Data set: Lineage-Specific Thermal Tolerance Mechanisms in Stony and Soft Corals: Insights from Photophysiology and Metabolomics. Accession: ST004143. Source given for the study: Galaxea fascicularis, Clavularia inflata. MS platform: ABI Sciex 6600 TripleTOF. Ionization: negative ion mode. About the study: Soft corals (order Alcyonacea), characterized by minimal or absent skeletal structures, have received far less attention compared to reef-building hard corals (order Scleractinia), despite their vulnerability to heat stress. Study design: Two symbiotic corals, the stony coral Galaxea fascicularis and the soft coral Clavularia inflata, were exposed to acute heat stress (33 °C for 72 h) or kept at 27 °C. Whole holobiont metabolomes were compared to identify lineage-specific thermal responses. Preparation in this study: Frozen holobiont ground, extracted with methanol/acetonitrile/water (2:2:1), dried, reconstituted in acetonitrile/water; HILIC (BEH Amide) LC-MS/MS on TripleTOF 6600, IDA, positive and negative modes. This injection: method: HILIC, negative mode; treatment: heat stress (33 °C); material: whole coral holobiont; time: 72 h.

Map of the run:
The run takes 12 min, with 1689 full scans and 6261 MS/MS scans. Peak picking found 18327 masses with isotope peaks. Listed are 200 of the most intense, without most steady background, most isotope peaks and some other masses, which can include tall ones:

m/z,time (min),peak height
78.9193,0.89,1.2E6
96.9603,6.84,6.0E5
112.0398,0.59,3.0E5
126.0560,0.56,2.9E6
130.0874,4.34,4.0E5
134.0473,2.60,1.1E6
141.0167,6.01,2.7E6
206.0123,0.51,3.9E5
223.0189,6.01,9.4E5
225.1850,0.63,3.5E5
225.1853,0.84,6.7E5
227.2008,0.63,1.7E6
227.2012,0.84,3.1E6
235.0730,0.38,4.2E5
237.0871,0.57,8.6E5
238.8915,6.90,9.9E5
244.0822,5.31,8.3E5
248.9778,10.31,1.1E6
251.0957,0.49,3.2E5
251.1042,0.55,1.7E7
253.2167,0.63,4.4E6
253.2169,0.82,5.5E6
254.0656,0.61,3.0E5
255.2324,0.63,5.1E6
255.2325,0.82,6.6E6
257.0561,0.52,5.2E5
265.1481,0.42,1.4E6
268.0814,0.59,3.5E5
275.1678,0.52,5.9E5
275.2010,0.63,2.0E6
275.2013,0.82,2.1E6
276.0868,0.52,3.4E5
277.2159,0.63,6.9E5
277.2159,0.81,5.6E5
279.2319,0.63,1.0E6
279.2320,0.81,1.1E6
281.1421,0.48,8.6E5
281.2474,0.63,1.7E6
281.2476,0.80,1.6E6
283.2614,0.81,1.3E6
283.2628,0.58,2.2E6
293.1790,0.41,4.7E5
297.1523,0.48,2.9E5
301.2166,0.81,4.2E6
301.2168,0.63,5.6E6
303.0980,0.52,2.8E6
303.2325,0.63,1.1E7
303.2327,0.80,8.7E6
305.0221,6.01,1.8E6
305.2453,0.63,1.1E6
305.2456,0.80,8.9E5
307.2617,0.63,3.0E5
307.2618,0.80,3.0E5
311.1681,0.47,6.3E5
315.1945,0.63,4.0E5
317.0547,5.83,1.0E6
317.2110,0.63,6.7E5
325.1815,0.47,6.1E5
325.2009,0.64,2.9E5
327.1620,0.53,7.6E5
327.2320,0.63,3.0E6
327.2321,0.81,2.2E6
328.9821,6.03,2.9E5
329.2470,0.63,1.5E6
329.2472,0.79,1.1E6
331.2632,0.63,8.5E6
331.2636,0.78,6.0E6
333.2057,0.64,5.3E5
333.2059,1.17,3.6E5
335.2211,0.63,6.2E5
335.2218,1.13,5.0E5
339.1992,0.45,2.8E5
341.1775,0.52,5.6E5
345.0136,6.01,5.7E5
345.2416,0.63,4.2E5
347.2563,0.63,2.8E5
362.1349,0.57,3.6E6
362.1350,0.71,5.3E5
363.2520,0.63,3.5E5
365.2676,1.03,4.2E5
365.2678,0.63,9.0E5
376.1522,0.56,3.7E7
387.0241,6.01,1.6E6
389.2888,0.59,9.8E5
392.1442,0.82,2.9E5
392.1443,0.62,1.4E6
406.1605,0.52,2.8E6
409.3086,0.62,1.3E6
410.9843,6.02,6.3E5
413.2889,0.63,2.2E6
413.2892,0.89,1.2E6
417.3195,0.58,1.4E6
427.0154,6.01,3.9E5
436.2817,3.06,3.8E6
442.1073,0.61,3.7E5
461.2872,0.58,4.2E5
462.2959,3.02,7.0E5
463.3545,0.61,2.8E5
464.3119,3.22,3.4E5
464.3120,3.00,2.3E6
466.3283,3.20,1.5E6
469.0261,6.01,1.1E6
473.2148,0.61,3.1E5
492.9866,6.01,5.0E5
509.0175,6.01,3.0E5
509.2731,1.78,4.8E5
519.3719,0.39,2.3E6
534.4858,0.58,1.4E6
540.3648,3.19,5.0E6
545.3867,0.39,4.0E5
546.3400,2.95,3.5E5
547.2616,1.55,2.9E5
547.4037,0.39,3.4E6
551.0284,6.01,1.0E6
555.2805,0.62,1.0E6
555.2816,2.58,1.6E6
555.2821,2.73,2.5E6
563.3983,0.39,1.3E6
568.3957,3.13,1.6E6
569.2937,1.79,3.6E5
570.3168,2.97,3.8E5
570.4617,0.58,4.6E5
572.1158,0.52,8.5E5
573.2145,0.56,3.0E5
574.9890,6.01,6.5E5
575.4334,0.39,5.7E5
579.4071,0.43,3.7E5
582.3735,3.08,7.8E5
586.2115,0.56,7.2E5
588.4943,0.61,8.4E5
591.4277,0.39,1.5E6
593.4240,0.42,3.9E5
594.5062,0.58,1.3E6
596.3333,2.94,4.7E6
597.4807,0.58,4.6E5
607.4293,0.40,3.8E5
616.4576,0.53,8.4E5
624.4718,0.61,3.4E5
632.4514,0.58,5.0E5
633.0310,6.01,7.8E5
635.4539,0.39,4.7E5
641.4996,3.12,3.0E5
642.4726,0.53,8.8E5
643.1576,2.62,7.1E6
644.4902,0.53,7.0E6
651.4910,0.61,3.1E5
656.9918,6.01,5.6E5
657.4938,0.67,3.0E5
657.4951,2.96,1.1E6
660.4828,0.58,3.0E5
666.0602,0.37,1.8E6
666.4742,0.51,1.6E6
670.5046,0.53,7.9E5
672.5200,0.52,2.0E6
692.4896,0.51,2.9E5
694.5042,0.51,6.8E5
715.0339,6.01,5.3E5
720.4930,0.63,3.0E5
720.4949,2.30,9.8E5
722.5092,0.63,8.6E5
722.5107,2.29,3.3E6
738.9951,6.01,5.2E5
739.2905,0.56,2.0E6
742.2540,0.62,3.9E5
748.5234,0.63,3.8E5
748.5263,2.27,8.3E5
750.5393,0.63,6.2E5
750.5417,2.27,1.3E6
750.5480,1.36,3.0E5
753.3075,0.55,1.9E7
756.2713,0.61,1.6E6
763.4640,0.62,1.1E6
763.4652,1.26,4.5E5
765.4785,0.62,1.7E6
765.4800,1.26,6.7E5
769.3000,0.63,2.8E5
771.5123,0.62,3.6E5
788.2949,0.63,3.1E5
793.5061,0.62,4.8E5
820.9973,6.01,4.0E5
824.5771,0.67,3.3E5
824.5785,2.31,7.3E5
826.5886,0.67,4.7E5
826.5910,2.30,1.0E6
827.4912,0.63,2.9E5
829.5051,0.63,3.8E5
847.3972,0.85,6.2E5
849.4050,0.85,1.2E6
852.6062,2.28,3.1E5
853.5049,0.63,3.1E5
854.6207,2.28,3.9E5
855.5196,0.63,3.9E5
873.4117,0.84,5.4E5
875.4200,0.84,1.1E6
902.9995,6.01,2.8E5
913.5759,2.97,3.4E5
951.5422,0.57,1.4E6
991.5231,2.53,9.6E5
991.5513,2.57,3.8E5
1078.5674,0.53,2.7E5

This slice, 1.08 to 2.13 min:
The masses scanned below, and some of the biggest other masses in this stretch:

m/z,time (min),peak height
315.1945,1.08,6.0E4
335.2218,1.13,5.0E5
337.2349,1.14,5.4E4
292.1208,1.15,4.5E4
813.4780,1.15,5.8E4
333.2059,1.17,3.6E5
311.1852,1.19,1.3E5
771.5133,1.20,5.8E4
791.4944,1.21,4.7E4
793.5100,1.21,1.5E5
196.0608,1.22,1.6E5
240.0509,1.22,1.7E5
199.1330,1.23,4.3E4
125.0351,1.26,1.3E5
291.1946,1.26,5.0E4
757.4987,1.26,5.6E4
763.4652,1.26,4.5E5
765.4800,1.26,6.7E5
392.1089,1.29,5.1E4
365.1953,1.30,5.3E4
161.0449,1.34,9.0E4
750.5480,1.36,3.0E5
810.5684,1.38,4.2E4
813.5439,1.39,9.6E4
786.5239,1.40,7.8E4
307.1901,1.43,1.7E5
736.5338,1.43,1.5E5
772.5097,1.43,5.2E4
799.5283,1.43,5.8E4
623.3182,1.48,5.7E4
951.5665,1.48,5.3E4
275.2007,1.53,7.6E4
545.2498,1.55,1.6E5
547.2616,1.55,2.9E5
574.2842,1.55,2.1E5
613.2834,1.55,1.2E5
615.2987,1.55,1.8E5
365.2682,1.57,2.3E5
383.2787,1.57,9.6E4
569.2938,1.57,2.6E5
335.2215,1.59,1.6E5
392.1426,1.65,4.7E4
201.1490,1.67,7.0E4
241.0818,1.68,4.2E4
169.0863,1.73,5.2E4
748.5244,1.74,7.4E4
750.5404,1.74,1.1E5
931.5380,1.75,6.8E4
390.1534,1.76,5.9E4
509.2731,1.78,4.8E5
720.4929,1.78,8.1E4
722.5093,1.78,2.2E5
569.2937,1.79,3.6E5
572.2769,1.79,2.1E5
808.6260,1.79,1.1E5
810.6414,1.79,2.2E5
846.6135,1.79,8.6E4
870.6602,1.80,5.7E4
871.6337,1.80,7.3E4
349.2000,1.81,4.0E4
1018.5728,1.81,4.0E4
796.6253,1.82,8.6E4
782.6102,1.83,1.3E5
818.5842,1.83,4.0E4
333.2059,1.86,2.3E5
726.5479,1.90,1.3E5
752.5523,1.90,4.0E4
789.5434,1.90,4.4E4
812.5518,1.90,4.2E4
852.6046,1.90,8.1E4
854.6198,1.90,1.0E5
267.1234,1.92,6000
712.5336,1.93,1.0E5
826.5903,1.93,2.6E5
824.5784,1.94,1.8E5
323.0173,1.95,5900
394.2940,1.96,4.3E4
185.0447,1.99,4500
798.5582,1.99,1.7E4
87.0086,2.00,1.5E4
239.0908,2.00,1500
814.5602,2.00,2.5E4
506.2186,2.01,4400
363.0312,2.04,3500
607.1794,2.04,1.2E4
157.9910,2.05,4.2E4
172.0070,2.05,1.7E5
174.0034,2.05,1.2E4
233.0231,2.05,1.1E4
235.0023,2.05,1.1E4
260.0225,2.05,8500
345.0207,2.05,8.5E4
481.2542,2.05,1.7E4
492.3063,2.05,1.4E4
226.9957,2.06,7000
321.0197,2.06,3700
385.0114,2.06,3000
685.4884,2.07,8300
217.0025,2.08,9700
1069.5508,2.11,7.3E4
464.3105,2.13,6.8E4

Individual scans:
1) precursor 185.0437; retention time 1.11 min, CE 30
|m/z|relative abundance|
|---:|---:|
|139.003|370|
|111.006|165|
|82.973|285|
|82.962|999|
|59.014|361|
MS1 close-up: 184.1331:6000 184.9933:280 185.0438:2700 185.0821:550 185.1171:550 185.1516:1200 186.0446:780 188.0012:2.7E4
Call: Mass differences fit C2H6O to 139.003. Low-mass fragments fit 59.014 C2H3O2-. The spectrum may be mixed.

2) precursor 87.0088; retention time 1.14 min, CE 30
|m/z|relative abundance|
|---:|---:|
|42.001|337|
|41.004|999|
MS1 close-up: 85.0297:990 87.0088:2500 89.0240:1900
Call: The ion is C3H3O3-.
Fragment ions:
- 41.004: C2HO- (loss of CH2O2)

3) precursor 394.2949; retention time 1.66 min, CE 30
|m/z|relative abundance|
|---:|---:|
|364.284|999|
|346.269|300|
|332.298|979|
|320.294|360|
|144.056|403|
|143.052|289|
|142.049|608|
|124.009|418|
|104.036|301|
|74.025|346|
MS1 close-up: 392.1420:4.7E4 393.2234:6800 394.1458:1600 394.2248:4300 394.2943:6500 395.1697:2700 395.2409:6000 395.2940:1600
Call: Best ion formula, uncertain: C23H40NO4-. A better scan would help confirm this. The spectrum may be mixed.

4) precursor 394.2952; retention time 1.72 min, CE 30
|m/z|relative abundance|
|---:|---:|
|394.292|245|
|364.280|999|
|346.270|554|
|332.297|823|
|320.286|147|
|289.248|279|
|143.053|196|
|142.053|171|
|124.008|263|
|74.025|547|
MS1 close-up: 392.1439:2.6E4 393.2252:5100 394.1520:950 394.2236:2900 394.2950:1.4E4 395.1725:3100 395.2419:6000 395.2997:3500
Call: Best ion formula, uncertain: C23H40NO4-. A better scan would help confirm this.

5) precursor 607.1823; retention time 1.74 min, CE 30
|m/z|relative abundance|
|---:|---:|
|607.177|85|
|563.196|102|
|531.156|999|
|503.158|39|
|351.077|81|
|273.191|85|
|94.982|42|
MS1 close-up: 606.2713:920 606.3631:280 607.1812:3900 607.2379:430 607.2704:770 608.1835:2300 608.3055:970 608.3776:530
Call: Formula candidates: C29H37O10P2-, score 0.09.

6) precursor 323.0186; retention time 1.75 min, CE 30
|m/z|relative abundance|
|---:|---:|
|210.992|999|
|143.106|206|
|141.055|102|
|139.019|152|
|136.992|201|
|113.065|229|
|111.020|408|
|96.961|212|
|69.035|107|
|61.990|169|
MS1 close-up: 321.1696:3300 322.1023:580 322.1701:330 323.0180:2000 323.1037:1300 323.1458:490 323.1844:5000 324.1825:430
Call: Best ion formula, uncertain: C9H11N2O9S-. The spectrum may be mixed.
Fragment ions:
- 69.035: C4H5O-
- 96.961: HO4S-
- 111.020: C4H3N2O2-
- 136.992: C3H5O4S- (loss of C6H6N2O5)
- 139.019: C2H7N2O3S- (loss of C7H4O6)
- 141.055: C7H9O3- (loss of C2H2N2O6S)
- 210.992: C5H7O7S- (loss of C4H4N2O2)

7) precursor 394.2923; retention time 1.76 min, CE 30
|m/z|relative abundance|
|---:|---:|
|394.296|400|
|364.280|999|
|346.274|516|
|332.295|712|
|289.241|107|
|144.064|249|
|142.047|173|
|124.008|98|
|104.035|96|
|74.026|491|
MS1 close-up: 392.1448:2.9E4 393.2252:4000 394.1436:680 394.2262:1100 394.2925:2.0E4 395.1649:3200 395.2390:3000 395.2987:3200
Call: Best ion formula, uncertain: C23H40NO4-. A better scan would help confirm this.

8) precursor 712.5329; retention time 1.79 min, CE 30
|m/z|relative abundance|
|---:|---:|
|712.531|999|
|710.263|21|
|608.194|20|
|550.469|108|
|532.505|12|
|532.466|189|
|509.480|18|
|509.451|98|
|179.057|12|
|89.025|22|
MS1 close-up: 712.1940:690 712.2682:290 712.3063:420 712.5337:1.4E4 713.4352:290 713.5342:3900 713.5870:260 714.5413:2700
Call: Low-mass fragments fit 89.025 C3H5O3-.

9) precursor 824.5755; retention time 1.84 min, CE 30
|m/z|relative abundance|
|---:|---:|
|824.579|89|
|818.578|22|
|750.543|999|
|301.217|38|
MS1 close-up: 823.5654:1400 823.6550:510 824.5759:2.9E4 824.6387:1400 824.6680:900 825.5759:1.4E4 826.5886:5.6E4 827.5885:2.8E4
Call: The ion is C46H83NO9P-. Likely class: Glycerophospholipids.
Fragment ions:
- 750.543: C43H77NO7P- (loss of C3H6O2)
- 824.579: precursor

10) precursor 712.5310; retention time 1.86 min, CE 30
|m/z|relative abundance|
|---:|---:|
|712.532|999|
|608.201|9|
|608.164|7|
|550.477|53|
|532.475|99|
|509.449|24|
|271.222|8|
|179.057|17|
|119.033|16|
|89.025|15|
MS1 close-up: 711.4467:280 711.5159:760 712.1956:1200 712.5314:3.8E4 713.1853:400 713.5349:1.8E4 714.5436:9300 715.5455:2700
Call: Likely formula C40H75NO9 ([M-H]-, ion C40H74NO9-). Likely class: Sphingolipids.
Fragment ions:
- 89.025: C3H5O3-
- 179.057: C6H11O6-
- 532.475: C34H62NO3- (loss of C6H12O6)
- 550.477: C38H62O2-•
- 712.532: precursor

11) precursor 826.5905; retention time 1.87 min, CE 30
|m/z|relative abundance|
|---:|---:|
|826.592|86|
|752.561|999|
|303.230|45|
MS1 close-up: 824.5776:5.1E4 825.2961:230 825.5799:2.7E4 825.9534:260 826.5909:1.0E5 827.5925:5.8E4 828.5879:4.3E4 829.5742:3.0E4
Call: The ion is C46H85NO9P-. Likely class: Glycerophospholipids.
Fragment ions:
- 752.561: C43H79NO7P- (loss of C3H6O2)
- 826.592: precursor

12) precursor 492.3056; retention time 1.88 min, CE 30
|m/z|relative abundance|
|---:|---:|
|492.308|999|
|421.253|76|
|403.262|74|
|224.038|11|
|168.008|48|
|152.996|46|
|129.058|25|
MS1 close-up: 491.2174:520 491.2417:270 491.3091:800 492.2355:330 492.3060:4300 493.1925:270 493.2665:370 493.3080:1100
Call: Likely formula C24H48NO7P ([M-H]-, ion C24H47NO7P-). A better scan would help confirm this.
Structure candidates for C24H48NO7P [M-H]-, most likely first:
- 13% CCCCCCCCCCCCCCCCC=COCC(O)COP(=O)(O)OCCNC=O (in silico)
- 87% other
Fragment ions:
- 129.058: C9H7N-•
- 152.996: C3H6O5P-
- 403.262: C21H40O5P- (loss of C3H7NO2)
- 492.308: precursor

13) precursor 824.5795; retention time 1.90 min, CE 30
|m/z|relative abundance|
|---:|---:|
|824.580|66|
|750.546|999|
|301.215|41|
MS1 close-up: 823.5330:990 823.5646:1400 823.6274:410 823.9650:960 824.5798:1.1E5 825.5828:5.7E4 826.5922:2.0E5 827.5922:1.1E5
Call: The ion is C46H83NO9P-. Likely class: Glycerophospholipids.
Fragment ions:
- 301.215: C20H29O2-
- 750.546: C43H77NO7P- (loss of C3H6O2)
- 824.580: precursor

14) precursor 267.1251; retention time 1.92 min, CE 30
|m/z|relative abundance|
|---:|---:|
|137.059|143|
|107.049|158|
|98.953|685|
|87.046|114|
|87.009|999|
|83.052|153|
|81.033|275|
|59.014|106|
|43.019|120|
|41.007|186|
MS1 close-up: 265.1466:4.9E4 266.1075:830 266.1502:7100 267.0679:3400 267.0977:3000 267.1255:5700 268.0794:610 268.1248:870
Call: Low-mass fragments fit 87.009 C3H3O3-, 59.014 C2H3O2-, 43.019 C2H3O-. The spectrum may be mixed.

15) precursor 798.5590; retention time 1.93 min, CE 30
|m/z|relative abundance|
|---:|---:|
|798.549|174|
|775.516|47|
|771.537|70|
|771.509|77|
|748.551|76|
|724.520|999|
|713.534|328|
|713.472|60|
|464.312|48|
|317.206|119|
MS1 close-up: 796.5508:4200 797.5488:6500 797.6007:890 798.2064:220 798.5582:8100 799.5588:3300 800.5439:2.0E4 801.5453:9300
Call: The ion is C44H81NO9P-. Much of the strong signal is not assigned to this ion.

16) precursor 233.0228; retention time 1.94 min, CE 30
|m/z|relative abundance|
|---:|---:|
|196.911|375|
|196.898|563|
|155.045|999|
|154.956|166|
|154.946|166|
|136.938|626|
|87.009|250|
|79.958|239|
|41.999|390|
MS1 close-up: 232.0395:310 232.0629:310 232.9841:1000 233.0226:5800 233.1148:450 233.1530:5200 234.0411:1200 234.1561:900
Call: Low-mass fragments fit 155.045 C6H7N2O3-, 87.009 C3H3O3-. The spectrum may be mixed.

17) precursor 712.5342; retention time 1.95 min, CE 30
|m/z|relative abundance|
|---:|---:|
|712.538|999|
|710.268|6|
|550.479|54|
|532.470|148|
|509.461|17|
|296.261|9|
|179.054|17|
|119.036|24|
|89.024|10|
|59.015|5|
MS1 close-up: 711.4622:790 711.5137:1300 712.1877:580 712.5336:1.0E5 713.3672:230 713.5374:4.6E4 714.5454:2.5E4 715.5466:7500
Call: Probably HexCer 34:2;O3, C40H75NO9, as [M-H]-. A better scan would help confirm this.
Fragment ions:
- 89.024: C3H5O3-
- 712.538: precursor

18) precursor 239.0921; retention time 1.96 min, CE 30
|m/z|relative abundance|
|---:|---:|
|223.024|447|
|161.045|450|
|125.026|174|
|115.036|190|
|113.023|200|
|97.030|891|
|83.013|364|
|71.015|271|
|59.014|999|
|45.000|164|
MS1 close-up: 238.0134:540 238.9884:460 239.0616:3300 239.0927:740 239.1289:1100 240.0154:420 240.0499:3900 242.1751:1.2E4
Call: Best ion formula, uncertain: C12H15O5-. The spectrum may be mixed.
Fragment ions:
- 59.014: C2H3O2- (loss of C10H12O3)
- 71.015: C3H3O2- (loss of C9H12O3)
- 83.013: C4H3O2- (loss of C8H12O3)
- 97.030: C5H5O2- (loss of C7H10O3)
- 113.023: C5H5O3- (loss of C7H10O2)
- 161.045: C6H9O5- (loss of C6H6)

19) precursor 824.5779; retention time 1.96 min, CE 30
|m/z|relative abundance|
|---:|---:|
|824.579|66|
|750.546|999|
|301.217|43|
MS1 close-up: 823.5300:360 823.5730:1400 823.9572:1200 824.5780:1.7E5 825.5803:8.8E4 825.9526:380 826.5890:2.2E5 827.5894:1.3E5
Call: Tentatively the lipid PC O-36:5 (C44H80NO7P, [M+CH3COO]-).
Fragment ions:
- 301.217: C20H29O2-
- 750.546: C43H77NO7P- (loss of C3H6O2)
- 824.579: precursor

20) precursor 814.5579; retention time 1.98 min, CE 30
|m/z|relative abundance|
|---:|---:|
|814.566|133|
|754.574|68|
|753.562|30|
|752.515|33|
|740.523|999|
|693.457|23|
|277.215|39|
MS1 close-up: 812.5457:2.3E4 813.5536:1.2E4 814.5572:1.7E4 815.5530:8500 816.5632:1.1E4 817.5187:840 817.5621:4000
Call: Likely formula C42H78NO8P ([M+CH3COO]-, ion C44H81NO10P-). Likely class: Glycerophospholipids.
Fragment ions:
- 740.523: C41H75NO8P- (loss of C3H6O2)
- 814.566: precursor

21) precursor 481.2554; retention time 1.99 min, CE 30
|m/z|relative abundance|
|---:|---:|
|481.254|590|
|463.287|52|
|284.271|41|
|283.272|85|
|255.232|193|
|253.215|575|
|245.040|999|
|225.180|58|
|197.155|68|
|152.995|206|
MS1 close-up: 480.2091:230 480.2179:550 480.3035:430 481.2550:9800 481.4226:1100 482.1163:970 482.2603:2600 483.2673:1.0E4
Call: The ion is C22H42O9P-.

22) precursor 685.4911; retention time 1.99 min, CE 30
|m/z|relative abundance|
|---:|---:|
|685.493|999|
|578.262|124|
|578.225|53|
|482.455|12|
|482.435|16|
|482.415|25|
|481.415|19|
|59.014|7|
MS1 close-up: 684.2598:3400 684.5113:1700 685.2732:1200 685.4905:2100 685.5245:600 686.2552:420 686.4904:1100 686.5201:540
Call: Mass differences fit C8H13NO5 to 482.415. Low-mass fragments fit 59.014 C2H3O2-.

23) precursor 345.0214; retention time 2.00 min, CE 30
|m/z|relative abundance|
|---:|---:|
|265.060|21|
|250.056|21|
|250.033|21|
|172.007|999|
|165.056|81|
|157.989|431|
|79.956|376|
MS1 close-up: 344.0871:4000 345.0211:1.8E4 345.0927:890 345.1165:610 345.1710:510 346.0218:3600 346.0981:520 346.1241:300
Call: The ion at 172.007 would be the monomer if this is a proton-bound dimer. Formula candidates: C12H13N2O6S2-, score 0.57. Top candidate: [M-H]- of C12H14N2O6S2. If C12H13N2O6S2-: fragment formulas: 172.007 C6H6NO3S-, 165.056 C9H9O3-.

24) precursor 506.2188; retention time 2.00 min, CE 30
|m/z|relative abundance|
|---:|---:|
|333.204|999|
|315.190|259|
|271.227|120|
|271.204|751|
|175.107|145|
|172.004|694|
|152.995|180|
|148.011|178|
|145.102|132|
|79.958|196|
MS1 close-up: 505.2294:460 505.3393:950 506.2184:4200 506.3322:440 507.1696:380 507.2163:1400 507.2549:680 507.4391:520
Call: Best ion formula, uncertain: C29H32NO7-. A better scan would help confirm this. Much of the strong signal is not assigned to this ion.

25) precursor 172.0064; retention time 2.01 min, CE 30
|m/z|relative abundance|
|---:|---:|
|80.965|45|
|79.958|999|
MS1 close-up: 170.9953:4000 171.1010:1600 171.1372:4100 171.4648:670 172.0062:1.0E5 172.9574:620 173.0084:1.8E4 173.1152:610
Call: Likely formula C6H7NO3S ([M-H]-, ion C6H6NO3S-).
Structure candidates for C6H7NO3S [M-H]-, most likely first:
- 31% Metanilic acid, Nc1cccc(S(=O)(=O)O)c1
- 17% Sulfanilic acid, Nc1ccc(S(=O)(=O)O)cc1
- 11% Aniline-2-sulfonic acid, Nc1ccccc1S(=O)(=O)O
- 3% 7-azabicyclo[2.2.1]hepta-2,5-diene-2-sulfonic acid, O=S(=O)(O)C1=CC2C=CC1N2
- 38% other
Fragment ions:
- 80.965: HO3S- (loss of C6H5N)

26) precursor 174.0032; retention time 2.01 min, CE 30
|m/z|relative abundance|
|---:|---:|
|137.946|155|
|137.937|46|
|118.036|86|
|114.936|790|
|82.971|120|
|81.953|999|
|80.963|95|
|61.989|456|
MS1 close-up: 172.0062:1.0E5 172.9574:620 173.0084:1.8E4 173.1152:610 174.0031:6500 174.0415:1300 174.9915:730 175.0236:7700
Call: Reads as inorganic or metal-containing ion.

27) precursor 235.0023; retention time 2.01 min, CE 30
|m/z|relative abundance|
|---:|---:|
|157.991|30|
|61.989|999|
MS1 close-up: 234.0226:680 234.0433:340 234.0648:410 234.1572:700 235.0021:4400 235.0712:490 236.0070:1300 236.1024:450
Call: Comes out with scan 25, and the two masses fit one molecule, C6H7NO3S, as [M-H]- there and [M+NO3]- here. Going by this scan only: No confident match or formula.

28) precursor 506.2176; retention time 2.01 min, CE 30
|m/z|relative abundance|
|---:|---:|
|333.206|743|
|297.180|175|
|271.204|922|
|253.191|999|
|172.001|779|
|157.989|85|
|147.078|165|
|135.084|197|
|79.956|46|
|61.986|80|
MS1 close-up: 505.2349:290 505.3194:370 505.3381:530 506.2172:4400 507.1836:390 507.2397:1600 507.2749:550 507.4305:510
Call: Best ion formula, uncertain: C29H32NO7-. A better scan would help confirm this.

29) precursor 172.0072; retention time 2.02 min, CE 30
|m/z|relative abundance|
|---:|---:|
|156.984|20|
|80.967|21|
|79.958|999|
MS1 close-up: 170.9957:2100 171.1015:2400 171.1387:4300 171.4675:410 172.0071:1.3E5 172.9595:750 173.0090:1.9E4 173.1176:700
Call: Likely formula C6H7NO3S ([M-H]-, ion C6H6NO3S-).
Structure candidates for C6H7NO3S [M-H]-, most likely first:
- 31% Metanilic acid, Nc1cccc(S(=O)(=O)O)c1
- 17% Sulfanilic acid, Nc1ccc(S(=O)(=O)O)cc1
- 11% Aniline-2-sulfonic acid, Nc1ccccc1S(=O)(=O)O
- 3% 7-azabicyclo[2.2.1]hepta-2,5-diene-2-sulfonic acid, O=S(=O)(O)C1=CC2C=CC1N2
- 38% other

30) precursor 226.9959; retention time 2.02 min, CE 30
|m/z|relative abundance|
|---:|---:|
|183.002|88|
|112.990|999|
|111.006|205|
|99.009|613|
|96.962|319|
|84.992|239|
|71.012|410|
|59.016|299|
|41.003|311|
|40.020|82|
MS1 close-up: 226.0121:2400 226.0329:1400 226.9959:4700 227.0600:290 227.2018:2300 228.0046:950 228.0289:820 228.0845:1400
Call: Low-mass fragments fit 99.009 C4H3O3-, 41.003 C2HO-.

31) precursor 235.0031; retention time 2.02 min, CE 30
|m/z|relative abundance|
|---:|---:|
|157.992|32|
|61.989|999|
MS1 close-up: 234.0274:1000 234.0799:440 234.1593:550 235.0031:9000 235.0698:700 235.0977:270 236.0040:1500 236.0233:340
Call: Comes out with scan 25, and the two masses fit one molecule, C6H7NO3S, as [M-H]- there and [M+NO3]- here. Going by this scan only: Formula candidates: C6H7N2O6S-, score 0.15.

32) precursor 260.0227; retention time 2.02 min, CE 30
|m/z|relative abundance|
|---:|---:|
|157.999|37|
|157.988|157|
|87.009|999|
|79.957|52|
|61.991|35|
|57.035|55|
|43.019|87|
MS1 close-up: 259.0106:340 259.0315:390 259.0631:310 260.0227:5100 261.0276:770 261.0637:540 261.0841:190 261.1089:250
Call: Formula only (level 4): C9H11NO6S, [M-H]-.
Fragment ions:
- 43.019: C2H3O-
- 57.035: C3H5O-
- 87.009: C3H3O3- (loss of C6H7NO3S)

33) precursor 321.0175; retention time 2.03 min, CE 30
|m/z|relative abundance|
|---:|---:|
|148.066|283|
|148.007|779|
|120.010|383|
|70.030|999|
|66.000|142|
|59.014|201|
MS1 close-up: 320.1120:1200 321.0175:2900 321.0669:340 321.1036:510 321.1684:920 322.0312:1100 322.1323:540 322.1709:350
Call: Low-mass fragments fit 70.030 C3H4NO-, 59.014 C2H3O2-.

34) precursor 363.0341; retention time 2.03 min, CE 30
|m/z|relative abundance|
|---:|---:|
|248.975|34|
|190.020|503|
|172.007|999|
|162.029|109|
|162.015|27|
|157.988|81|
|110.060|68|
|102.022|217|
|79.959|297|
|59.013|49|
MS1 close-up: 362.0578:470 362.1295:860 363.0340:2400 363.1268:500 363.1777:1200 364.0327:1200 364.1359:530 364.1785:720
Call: Formula candidates: C10H12N4O9P-, score 0.68. Top candidate: [M-H]- of C10H13N4O9P. If C10H12N4O9P-: assigned ions: 110.060 C6H8NO-, 59.013 C2H3O2-.

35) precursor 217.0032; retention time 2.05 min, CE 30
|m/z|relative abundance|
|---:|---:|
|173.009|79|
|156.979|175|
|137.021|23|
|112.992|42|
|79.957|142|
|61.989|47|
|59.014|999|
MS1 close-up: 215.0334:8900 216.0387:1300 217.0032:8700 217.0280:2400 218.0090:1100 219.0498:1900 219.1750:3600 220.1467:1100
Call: Low-mass fragments fit 59.014 C2H3O2-. Formula candidates: C4H11O6P2-, score 0.32.

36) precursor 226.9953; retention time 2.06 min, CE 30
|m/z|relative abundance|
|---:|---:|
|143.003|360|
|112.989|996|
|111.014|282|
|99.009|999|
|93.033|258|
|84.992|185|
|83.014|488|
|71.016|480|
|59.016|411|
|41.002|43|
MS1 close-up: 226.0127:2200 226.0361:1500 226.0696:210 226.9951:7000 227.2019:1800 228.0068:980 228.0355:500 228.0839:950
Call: Formula candidates: C5H8O8P-, score 0.70. Top candidate: [M-H]- of C5H9O8P. If C5H8O8P-: fragment formulas: 112.989 C4HO4-, 99.009 C4H3O3-, 83.014 C4H3O2-, 41.002 C2HO-.

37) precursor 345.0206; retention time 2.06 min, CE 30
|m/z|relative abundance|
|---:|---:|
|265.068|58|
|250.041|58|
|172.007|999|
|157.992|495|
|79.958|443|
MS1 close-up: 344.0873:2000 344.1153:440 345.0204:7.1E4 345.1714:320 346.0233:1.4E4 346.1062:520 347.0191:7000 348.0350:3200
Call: Appears at about the same time as scan 25, and together they fit one molecule, C6H7NO3S, as [M-H]- there and [2M-H]- here. From this scan alone: The ion at 172.007 would be the monomer if this is a proton-bound dimer. Formula candidates: C12H13N2O6S2-, score 0.52; C14H10N4O3PS-, score 0.09. Top candidate: [M-H]- of C12H14N2O6S2. If C12H13N2O6S2-: assigned ions: 172.007 C6H6NO3S-, 157.992 C5H4NO3S-.

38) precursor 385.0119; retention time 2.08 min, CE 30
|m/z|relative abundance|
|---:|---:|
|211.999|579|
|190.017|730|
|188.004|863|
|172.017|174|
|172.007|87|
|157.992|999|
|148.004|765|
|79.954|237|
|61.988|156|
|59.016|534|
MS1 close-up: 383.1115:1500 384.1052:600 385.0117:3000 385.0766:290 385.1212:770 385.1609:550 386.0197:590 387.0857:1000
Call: Formula candidates: C9H13N4O9S2-, score 0.10.

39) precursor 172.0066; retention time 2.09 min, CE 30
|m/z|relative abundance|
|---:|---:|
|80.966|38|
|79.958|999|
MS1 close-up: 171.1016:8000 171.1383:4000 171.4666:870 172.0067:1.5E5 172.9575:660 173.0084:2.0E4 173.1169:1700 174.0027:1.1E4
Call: Reads as inorganic or metal-containing ion. A better scan would help confirm this.

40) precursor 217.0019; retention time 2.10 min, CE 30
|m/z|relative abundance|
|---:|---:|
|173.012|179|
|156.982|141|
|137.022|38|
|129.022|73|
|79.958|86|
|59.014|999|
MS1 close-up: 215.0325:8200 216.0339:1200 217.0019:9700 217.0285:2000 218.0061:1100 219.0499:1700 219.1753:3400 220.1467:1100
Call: Mass differences fit CO2 to 173.012, C2H4O2 to 156.982. Low-mass fragments fit 59.014 C2H3O2-. Formula candidates: C7H6ClN2O4-, score 0.10.

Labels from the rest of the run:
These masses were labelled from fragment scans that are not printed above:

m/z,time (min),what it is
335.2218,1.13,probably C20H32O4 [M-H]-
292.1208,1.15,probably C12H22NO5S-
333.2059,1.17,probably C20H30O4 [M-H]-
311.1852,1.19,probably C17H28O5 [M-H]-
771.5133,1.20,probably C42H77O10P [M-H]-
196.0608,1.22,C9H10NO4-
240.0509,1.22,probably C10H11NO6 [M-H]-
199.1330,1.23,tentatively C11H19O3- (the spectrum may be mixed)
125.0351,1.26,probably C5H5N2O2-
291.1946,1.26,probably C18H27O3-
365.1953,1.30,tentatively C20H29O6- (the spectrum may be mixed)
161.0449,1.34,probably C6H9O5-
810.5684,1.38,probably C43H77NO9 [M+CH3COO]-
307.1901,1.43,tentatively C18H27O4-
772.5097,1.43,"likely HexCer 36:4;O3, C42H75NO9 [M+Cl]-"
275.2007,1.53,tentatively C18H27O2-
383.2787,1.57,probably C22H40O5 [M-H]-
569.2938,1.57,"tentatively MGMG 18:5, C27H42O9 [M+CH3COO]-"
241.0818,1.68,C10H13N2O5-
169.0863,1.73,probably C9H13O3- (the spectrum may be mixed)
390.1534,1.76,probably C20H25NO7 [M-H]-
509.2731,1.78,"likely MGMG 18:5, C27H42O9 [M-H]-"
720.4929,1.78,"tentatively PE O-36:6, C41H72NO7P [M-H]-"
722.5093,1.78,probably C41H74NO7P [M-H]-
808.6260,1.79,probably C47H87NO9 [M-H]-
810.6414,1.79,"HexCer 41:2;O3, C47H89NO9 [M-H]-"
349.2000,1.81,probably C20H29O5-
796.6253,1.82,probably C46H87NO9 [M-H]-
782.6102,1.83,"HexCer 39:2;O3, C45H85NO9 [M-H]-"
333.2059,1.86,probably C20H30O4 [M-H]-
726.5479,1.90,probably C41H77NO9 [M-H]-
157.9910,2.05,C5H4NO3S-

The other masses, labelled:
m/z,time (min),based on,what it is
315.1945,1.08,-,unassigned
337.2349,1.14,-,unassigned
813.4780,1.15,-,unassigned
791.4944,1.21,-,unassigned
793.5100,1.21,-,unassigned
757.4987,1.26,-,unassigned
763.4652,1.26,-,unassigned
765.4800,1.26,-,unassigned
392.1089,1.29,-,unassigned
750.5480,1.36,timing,probably [M-H]- of the molecule that gives 810.5684 (C43H77NO9)
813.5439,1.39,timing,probably [M+NO3]- of the molecule that gives 810.5684 (C43H77NO9)
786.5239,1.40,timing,probably [M+Cl]- of the molecule that gives 810.5684 (C43H77NO9)
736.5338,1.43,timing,probably [M-H]- of the molecule that gives 772.5097 (likely HexCer 36:4;O3)
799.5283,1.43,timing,probably [M+NO3]- of the molecule that gives 772.5097 (likely HexCer 36:4;O3)
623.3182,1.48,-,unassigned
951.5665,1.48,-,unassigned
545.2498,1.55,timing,probably [M+Cl]- of the molecule that gives 569.2938 (tentatively MGMG 18:5)
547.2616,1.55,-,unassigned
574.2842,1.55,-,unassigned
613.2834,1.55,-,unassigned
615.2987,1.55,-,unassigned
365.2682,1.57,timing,probably [M-H-H2O]- of the molecule that gives 383.2787 (C22H40O5)
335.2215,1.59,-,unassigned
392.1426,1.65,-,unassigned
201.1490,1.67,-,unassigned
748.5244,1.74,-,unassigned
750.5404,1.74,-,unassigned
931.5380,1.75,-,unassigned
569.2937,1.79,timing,probably [M+CH3COO]- of the molecule that gives 509.2731 (likely MGMG 18:5)
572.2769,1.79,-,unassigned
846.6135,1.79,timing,probably [M+Cl]- of the molecule that gives 810.6414 (HexCer 41:2;O3)
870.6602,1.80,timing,probably [M+CH3COO]- of the molecule that gives 810.6414 (HexCer 41:2;O3)
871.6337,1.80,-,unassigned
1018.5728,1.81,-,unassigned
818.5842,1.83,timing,probably [M+Cl]- of the molecule that gives 782.6102 (HexCer 39:2;O3)
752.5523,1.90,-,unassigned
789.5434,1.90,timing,probably [M+NO3]- of the molecule that gives 726.5479 (C41H77NO9)
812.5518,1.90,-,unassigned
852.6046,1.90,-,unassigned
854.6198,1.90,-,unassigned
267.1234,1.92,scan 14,unassigned
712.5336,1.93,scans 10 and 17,"likely HexCer 34:2;O3, C40H75NO9 [M-H]-"
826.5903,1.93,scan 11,C46H85NO9P-
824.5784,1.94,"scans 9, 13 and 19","tentatively PC O-36:5, C44H80NO7P [M+CH3COO]-"
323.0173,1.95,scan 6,tentatively C9H11N2O9S- (the spectrum may be mixed)
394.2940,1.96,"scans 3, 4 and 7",tentatively C23H40NO4- (the spectrum may be mixed)
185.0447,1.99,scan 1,unassigned
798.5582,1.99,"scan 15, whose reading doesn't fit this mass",unassigned
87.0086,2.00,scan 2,C3H3O3-
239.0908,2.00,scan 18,tentatively C12H15O5- (the spectrum may be mixed)
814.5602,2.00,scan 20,probably C42H78NO8P [M+CH3COO]-
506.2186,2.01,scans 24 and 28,tentatively C29H32NO7- (the spectrum may be mixed)
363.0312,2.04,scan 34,unassigned
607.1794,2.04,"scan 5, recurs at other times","unassigned (perhaps background, or a peak's tail)"
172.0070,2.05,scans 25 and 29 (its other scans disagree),probably C6H7NO3S [M-H]-
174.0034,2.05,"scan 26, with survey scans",probably an isotope peak of 172.0070
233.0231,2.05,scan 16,unassigned
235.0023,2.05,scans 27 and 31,unassigned
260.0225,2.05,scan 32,probably C9H11NO6S [M-H]-
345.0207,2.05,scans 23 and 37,unassigned
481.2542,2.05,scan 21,probably C22H42O9P-
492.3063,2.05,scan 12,probably C24H48NO7P [M-H]-
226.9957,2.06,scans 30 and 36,unassigned
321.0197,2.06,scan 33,unassigned
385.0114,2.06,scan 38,unassigned
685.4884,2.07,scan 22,unassigned
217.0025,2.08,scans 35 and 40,unassigned
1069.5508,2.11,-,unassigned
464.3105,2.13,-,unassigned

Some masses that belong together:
- At 1.38 min, 4 masses probably come from one molecule, C43H77NO9: 810.5684 [M+CH3COO]-, 750.5480 [M-H]-, 786.5239 [M+Cl]- and 813.5439 [M+NO3]-.
- At 1.43 min, 3 masses probably come from one molecule, likely HexCer 36:4;O3 (C42H75NO9): 772.5097 [M+Cl]-, 736.5338 [M-H]- and 799.5283 [M+NO3]-.
- At 1.57 min, 2 masses probably come from one molecule, tentatively MGMG 18:5 (C27H42O9): 569.2938 [M+CH3COO]- and 545.2498 [M+Cl]-.
- At 1.57 min, 2 masses probably come from one molecule, C22H40O5: 383.2787 [M-H]- and 365.2682 [M-H-H2O]-.
- At 1.78 min, 2 masses probably come from one molecule, likely MGMG 18:5 (C27H42O9): 509.2731 [M-H]- and 569.2937 [M+CH3COO]-.
- At 1.79 min, 3 masses probably come from one molecule, HexCer 41:2;O3 (C47H89NO9): 810.6414 [M-H]-, 870.6602 [M+CH3COO]- and 846.6135 [M+Cl]-.
- At 1.83 min, 2 masses probably come from one molecule, HexCer 39:2;O3 (C45H85NO9): 782.6102 [M-H]- and 818.5842 [M+Cl]-.
- At 1.90 min, 2 masses probably come from one molecule, C41H77NO9: 726.5479 [M-H]- and 789.5434 [M+NO3]-.